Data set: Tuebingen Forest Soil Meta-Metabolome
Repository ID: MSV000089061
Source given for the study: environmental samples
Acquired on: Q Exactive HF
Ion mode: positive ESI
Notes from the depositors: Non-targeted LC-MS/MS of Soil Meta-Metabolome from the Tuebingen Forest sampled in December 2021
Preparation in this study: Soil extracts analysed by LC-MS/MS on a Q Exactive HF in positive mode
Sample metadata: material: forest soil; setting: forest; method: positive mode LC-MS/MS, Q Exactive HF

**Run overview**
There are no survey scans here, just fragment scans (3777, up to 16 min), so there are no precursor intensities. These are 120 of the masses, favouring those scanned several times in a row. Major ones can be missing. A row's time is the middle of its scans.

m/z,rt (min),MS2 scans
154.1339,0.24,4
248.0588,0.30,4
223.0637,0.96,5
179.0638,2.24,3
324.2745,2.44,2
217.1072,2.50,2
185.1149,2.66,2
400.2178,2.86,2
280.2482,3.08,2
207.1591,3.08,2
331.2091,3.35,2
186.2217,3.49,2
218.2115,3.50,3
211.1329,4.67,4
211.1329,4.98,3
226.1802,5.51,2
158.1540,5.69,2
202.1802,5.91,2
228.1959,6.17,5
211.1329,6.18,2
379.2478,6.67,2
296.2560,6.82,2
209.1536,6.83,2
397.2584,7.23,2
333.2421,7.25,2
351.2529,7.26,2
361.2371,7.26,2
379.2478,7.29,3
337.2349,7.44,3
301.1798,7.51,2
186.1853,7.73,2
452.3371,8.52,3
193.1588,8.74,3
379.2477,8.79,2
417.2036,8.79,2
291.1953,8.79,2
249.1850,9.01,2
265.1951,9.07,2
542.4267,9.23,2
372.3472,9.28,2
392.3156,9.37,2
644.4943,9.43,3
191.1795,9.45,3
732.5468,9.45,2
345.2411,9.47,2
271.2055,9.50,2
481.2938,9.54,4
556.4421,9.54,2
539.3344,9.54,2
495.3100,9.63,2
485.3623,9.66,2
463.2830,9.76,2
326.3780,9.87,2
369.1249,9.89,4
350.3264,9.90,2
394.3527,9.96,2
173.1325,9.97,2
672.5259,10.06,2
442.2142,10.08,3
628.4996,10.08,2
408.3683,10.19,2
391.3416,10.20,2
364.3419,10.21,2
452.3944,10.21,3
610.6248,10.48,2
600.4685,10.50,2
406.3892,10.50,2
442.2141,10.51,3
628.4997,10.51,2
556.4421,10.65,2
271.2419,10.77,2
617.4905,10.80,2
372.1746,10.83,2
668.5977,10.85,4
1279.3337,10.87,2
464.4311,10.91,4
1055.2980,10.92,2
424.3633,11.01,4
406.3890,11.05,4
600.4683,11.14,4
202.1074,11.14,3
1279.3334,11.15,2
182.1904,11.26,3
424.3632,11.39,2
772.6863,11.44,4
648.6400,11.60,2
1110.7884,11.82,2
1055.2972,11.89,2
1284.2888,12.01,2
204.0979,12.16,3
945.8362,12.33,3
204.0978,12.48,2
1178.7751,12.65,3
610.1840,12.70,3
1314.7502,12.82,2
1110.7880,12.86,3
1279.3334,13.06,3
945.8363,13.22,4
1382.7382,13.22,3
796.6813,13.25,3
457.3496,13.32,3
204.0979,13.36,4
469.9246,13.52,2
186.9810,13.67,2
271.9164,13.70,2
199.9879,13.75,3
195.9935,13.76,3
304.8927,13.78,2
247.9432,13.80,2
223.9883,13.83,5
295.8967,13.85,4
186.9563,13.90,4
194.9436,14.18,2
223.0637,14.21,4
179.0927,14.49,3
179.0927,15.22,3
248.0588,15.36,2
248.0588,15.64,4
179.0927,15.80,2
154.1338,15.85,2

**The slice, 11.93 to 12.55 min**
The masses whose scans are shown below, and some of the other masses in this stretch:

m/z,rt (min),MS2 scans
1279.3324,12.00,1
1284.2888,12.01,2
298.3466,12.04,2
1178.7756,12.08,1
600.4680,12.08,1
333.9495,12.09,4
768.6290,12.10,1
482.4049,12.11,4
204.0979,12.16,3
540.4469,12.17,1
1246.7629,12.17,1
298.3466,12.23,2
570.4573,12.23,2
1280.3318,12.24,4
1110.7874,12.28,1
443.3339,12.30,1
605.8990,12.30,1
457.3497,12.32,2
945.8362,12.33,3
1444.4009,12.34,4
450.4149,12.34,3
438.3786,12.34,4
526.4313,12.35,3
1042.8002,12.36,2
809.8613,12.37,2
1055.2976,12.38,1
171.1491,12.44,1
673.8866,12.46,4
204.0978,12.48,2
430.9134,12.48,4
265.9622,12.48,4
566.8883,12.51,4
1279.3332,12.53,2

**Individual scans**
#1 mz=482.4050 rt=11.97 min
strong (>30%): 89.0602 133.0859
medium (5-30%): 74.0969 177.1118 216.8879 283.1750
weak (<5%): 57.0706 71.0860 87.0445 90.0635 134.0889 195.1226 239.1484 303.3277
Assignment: C25H56NO7+; most likely C25H52O7 as [M+NH4]+. No structure assigned. Class: Organooxygen compounds.
Annotated peaks:
283.1750 C12H27O7+
Candidates for C25H52O7 [M+NH4]+, with the chance of each:
CCCCCCCCCCCCCOCCOCCOCCOCCOCCOCCO 21%
CCCCCCCCCCCC(C)OCCOCCOCCOCCOCCOCCO (in silico) 12%
CC(C)CCCCCCCCCCOCCOCCOCCOCCOCCOCCO 3%
other 64%

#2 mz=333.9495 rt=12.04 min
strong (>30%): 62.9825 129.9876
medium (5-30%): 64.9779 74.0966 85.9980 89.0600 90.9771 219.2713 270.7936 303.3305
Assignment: Reads as inorganic or metal-containing ion.

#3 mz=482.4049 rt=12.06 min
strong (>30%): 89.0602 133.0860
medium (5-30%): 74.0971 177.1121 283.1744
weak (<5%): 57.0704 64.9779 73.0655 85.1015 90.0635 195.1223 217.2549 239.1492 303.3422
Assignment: C25H56NO7+; most likely C25H52O7 as [M+NH4]+. No structure assigned. Class: Organooxygen compounds.
Candidates for C25H52O7 [M+NH4]+, with the chance of each:
CCCCCCCCCCCCCOCCOCCOCCOCCOCCOCCO 21%
CCCCCCCCCCCC(C)OCCOCCOCCOCCOCCOCCO (in silico) 12%
CC(C)CCCCCCCCCCOCCOCCOCCOCCOCCOCCO 3%
other 64%

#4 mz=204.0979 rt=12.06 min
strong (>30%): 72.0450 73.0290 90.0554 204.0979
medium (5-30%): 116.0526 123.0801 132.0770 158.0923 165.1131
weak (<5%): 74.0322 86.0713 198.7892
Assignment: Ion formula probably C7H14N3O4+.
Annotated peaks:
204.0979 C7H14N3O4+ precursor
158.0923 C6H12N3O2+ (CH2O2 lost)
132.0770 C4H10N3O2+ (C3H4O2 lost)
90.0554 C3H8NO2+
86.0713 C3H8N3+
73.0290 C3H5O2+
72.0450 C3H6NO+

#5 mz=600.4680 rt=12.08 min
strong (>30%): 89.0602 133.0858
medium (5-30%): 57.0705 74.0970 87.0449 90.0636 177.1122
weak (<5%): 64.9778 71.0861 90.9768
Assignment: Ion formula C30H66NO10+; adduct and structure open. Class: Organooxygen compounds.
Annotated peaks:
177.1122 C8H17O4+
133.0858 C6H13O3+
89.0602 C4H9O2+
87.0449 C4H7O2+
57.0705 C4H9+

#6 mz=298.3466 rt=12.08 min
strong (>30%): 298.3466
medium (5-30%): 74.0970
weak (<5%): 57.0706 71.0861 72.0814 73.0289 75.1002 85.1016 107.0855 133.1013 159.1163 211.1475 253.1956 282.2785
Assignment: Ion formula C20H44N+; adduct and structure open. Class: Organonitrogen compounds.
Annotated peaks:
298.3466 C20H44N+ precursor
85.1016 C6H13+
74.0970 C4H12N+
72.0814 C4H10N+
71.0861 C5H11+
57.0706 C4H9+

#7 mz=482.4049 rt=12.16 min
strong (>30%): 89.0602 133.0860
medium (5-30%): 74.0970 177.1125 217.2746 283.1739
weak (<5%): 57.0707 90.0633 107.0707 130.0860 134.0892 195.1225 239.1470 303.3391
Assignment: C25H56NO7+; most likely C25H52O7 as [M+NH4]+. No structure assigned. Class: Organooxygen compounds.
Candidates for C25H52O7 [M+NH4]+, with the chance of each:
CCCCCCCCCCCCCOCCOCCOCCOCCOCCOCCO 21%
CCCCCCCCCCCC(C)OCCOCCOCCOCCOCCOCCO (in silico) 12%
CC(C)CCCCCCCCCCOCCOCCOCCOCCOCCOCCO 3%
other 64%

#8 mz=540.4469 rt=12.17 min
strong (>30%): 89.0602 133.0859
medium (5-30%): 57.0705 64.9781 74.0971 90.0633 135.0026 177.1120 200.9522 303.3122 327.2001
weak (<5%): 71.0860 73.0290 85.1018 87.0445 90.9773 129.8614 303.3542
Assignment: Ion formula C28H62NO8+; adduct and structure open. Class: Organooxygen compounds.
Annotated peaks:
87.0445 C4H7O2+
73.0290 C3H5O2+
57.0705 C4H9+

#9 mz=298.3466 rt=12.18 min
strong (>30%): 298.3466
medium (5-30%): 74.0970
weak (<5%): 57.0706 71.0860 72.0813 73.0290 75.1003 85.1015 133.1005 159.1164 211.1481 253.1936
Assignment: Ion formula C20H44N+; adduct and structure open. Class: Organonitrogen compounds.
Annotated peaks:
298.3466 C20H44N+ precursor
85.1015 C6H13+
74.0970 C4H12N+
72.0813 C4H10N+
71.0860 C5H11+
57.0706 C4H9+

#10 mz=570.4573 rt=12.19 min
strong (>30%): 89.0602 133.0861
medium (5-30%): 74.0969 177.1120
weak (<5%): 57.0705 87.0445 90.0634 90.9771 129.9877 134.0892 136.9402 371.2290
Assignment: C29H64NO9+; most likely C29H60O9 as [M+NH4]+. No structure assigned. Class: Organooxygen compounds.
Annotated peaks:
177.1120 C8H17O4+
133.0861 C6H13O3+
89.0602 C4H9O2+
Candidates for C29H60O9 [M+NH4]+, with the chance of each:
CCCCCCCCCCCC(C)OCCOCCOCCOCCOCCOCCOCCOCCO 26%
CCCCCCCCCCCCCOCCOCCOCCOCCOCCOCCOCCOCCO 14%
CCCCCCCCCCC(CC)OCCOCCOCCOCCOCCOCCOCCOCCO (in silico) 4%
CCCCCCC(CCCCCC)OCCOCCOCCOCCOCCOCCOCCOCCO (in silico) 3%
other 53%

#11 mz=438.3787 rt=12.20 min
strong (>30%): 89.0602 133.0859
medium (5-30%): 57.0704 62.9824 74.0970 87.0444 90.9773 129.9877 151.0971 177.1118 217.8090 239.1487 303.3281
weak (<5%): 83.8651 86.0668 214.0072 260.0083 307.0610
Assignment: Ion formula C23H52NO6+; adduct and structure open. Class: Organooxygen compounds.
Annotated peaks:
239.1487 C10H23O6+
151.0971 C6H15O4+
87.0444 C4H7O2+
57.0704 C4H9+

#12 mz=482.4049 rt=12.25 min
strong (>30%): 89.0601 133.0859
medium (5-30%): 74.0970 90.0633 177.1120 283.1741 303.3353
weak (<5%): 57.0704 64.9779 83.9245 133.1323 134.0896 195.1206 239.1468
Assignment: C25H56NO7+; most likely C25H52O7 as [M+NH4]+. No structure assigned. Class: Organooxygen compounds.
Candidates for C25H52O7 [M+NH4]+, with the chance of each:
CCCCCCCCCCCCCOCCOCCOCCOCCOCCOCCO 21%
CCCCCCCCCCCC(C)OCCOCCOCCOCCOCCOCCO (in silico) 12%
CC(C)CCCCCCCCCCOCCOCCOCCOCCOCCOCCO 3%
other 64%

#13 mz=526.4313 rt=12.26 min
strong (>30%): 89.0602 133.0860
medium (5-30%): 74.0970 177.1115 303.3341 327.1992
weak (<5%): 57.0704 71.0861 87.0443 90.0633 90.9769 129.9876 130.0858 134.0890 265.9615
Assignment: C27H60NO8+; most likely C27H56O8 as [M+NH4]+. No structure assigned. Class: Organooxygen compounds.
Candidates for C27H56O8 [M+NH4]+, with the chance of each:
CCCCCCCCCCCCCOCCOCCOCCOCCOCCOCCOCCO 19%
CCCCCCCCCCCC(C)OCCOCCOCCOCCOCCOCCOCCO (in silico) 10%
other 71%

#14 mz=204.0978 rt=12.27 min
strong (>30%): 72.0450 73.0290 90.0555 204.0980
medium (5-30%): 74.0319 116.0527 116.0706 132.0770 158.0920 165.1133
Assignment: Ion formula probably C7H14N3O4+.
Annotated peaks:
204.0980 C7H14N3O4+ precursor
158.0920 C6H12N3O2+ (CH2O2 lost)
132.0770 C4H10N3O2+ (C3H4O2 lost)
116.0706 C5H10NO2+ (C2H4N2O2 lost)
90.0555 C3H8NO2+
73.0290 C3H5O2+
72.0450 C3H6NO+

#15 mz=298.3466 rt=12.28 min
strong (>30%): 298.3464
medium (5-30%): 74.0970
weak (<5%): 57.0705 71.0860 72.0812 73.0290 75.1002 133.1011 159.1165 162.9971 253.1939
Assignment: Ion formula C20H44N+; adduct and structure open. Class: Organonitrogen compounds.
Annotated peaks:
298.3464 C20H44N+ precursor
74.0970 C4H12N+
72.0812 C4H10N+
71.0860 C5H11+
57.0705 C4H9+

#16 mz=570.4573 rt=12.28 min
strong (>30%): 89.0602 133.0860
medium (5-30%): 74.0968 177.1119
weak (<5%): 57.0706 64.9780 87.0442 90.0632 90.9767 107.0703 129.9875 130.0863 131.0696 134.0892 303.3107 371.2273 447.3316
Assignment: C29H64NO9+; most likely C29H60O9 as [M+NH4]+. No structure assigned. Class: Organooxygen compounds.
Annotated peaks:
177.1119 C8H17O4+
133.0860 C6H13O3+
89.0602 C4H9O2+
Candidates for C29H60O9 [M+NH4]+, with the chance of each:
CCCCCCCCCCCC(C)OCCOCCOCCOCCOCCOCCOCCOCCO 26%
CCCCCCCCCCCCCOCCOCCOCCOCCOCCOCCOCCOCCO 14%
CCCCCCCCCCC(CC)OCCOCCOCCOCCOCCOCCOCCOCCO (in silico) 4%
CCCCCCC(CCCCCC)OCCOCCOCCOCCOCCOCCOCCOCCO (in silico) 3%
other 53%

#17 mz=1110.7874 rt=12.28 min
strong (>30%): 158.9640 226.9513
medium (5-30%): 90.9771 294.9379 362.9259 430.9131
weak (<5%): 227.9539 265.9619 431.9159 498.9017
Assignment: Reads as salt cluster ion.

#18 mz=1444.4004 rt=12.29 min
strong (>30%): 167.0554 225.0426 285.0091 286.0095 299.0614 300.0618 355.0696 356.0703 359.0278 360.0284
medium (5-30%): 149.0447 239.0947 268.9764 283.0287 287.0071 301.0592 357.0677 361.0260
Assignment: Reads as siloxane background ion.

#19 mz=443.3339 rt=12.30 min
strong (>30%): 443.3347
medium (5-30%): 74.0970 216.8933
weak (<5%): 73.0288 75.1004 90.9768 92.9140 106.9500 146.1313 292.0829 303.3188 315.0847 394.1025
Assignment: Ion formula probably C23H48NaO6+. A better scan would help confirm this.

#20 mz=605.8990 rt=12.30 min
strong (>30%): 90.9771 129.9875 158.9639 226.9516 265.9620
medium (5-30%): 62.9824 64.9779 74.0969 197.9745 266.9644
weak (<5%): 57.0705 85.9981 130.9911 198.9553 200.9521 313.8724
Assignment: Reads as inorganic or metal-containing ion.

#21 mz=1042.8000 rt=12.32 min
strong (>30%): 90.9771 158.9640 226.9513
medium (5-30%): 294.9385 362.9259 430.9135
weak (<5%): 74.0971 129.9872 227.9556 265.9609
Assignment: Reads as salt cluster ion.

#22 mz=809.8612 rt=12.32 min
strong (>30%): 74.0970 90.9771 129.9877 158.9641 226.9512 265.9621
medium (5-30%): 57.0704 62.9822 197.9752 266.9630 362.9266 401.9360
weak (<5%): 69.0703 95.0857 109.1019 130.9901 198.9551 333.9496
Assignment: Small ions: 74.0970 C4H12N+, 57.0704 C4H9+. No formula scored well. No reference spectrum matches.

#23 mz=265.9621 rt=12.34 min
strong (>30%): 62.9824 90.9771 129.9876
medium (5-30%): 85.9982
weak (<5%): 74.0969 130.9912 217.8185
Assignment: Reads as inorganic or metal-containing ion.

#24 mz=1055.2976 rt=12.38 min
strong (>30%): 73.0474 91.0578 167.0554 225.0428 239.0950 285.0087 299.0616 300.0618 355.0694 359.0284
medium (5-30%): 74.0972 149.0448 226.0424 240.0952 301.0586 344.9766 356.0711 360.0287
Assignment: Reads as siloxane background ion.

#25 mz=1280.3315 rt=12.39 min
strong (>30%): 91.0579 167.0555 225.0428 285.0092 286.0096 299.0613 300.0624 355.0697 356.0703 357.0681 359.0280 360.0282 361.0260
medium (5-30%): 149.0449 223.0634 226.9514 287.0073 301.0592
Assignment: Reads as siloxane background ion.

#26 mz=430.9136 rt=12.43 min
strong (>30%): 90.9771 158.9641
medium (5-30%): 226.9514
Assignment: Reads as salt cluster ion.

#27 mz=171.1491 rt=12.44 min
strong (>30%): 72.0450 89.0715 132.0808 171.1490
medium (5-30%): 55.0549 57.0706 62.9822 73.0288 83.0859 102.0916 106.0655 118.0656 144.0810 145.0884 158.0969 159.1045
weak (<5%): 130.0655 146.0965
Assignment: C9H19N2O+; most likely C9H18N2O as [M+H]+. No structure assigned.
Annotated peaks:
171.1490 C9H19N2O+ precursor
102.0916 C5H12NO+ (C4H7N lost)
89.0715 C3H9N2O+ (C6H10 lost)
83.0859 C6H11+ (C3H8N2O lost)
72.0450 C3H6NO+ (C6H13N lost)
57.0706 C4H9+
55.0549 C4H7+
Candidates for C9H18N2O [M+H]+, with the chance of each:
3-Cyclohexyl-1,1-dimethylurea, CN(C)C(=O)NC1CCCCC1 16%
other 84%

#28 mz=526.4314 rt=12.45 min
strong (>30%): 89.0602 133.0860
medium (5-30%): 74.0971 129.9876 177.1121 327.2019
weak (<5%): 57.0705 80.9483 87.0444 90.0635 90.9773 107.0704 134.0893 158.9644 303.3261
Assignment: Ion formula probably C27H60NO8+. Class: Organooxygen compounds.
Annotated peaks:
327.2019 C14H31O8+
Candidates for C27H56O8 [M+NH4]+, with the chance of each:
CCCCCCCCCCCCCOCCOCCOCCOCCOCCOCCOCCO 24%
CC(C)CCCCCCCCCCOCCOCCOCCOCCOCCOCCOCCO 3%
CCCCCCCCCCCC(C)OCCOCCOCCOCCOCCOCCOCCO (in silico) 3%
other 70%

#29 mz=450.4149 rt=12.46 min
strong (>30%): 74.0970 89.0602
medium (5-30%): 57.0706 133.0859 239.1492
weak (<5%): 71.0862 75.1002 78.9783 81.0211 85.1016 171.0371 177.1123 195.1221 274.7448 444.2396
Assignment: Ion formula probably C25H56NO5+.
Annotated peaks:
71.0862 C5H11+
57.0706 C4H9+

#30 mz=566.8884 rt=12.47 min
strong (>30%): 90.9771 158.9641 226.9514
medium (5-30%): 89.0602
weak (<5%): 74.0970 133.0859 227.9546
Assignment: Reads as salt cluster ion.

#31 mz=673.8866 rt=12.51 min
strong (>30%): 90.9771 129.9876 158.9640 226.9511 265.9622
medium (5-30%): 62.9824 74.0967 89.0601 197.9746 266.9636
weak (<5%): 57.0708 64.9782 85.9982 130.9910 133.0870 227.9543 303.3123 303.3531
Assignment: Reads as inorganic or metal-containing ion.

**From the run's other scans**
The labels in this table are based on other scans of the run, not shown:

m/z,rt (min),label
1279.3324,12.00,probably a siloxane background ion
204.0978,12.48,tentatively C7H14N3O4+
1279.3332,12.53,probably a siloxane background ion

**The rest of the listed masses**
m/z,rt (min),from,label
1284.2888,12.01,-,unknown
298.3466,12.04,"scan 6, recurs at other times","C20H44N+ (perhaps background, or a peak's tail)"
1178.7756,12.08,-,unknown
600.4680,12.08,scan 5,C30H66NO10+
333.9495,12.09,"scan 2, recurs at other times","probably an inorganic or metal-containing ion (perhaps background, or a peak's tail)"
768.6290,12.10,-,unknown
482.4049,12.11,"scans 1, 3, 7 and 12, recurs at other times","probably C25H52O7 [M+NH4]+ (perhaps background, or a peak's tail)"
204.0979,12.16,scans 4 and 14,tentatively C7H14N3O4+
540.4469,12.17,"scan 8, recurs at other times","C28H62NO8+ (perhaps background, or a peak's tail)"
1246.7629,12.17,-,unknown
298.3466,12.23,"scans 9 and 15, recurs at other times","C20H44N+ (perhaps background, or a peak's tail)"
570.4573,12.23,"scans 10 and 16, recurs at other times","probably C29H60O9 [M+NH4]+ (perhaps background, or a peak's tail)"
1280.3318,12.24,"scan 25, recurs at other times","probably a siloxane background ion (perhaps background, or a peak's tail)"
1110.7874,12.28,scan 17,probably a salt cluster ion
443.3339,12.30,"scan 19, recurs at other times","tentatively C23H48NaO6+ (perhaps background, or a peak's tail)"
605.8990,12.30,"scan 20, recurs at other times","probably an inorganic or metal-containing ion (perhaps background, or a peak's tail)"
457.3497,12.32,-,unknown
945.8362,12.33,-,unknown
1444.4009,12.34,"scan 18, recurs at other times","probably a siloxane background ion (perhaps background, or a peak's tail)"
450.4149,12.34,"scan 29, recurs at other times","tentatively C25H56NO5+ (perhaps background, or a peak's tail)"
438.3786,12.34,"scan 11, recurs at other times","C23H52NO6+ (perhaps background, or a peak's tail)"
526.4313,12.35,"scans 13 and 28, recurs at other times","probably C27H56O8 [M+NH4]+ (perhaps background, or a peak's tail)"
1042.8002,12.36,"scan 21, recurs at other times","probably a salt cluster ion (perhaps background, or a peak's tail)"
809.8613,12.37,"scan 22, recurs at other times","unknown (perhaps background, or a peak's tail)"
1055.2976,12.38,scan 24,probably a siloxane background ion
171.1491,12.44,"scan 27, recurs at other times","probably C9H18N2O [M+H]+ (perhaps background, or a peak's tail)"
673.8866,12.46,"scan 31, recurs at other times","probably an inorganic or metal-containing ion (perhaps background, or a peak's tail)"
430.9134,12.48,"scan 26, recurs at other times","probably a salt cluster ion (perhaps background, or a peak's tail)"
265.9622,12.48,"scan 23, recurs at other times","probably an inorganic or metal-containing ion (perhaps background, or a peak's tail)"
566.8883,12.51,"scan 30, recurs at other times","probably a salt cluster ion (perhaps background, or a peak's tail)"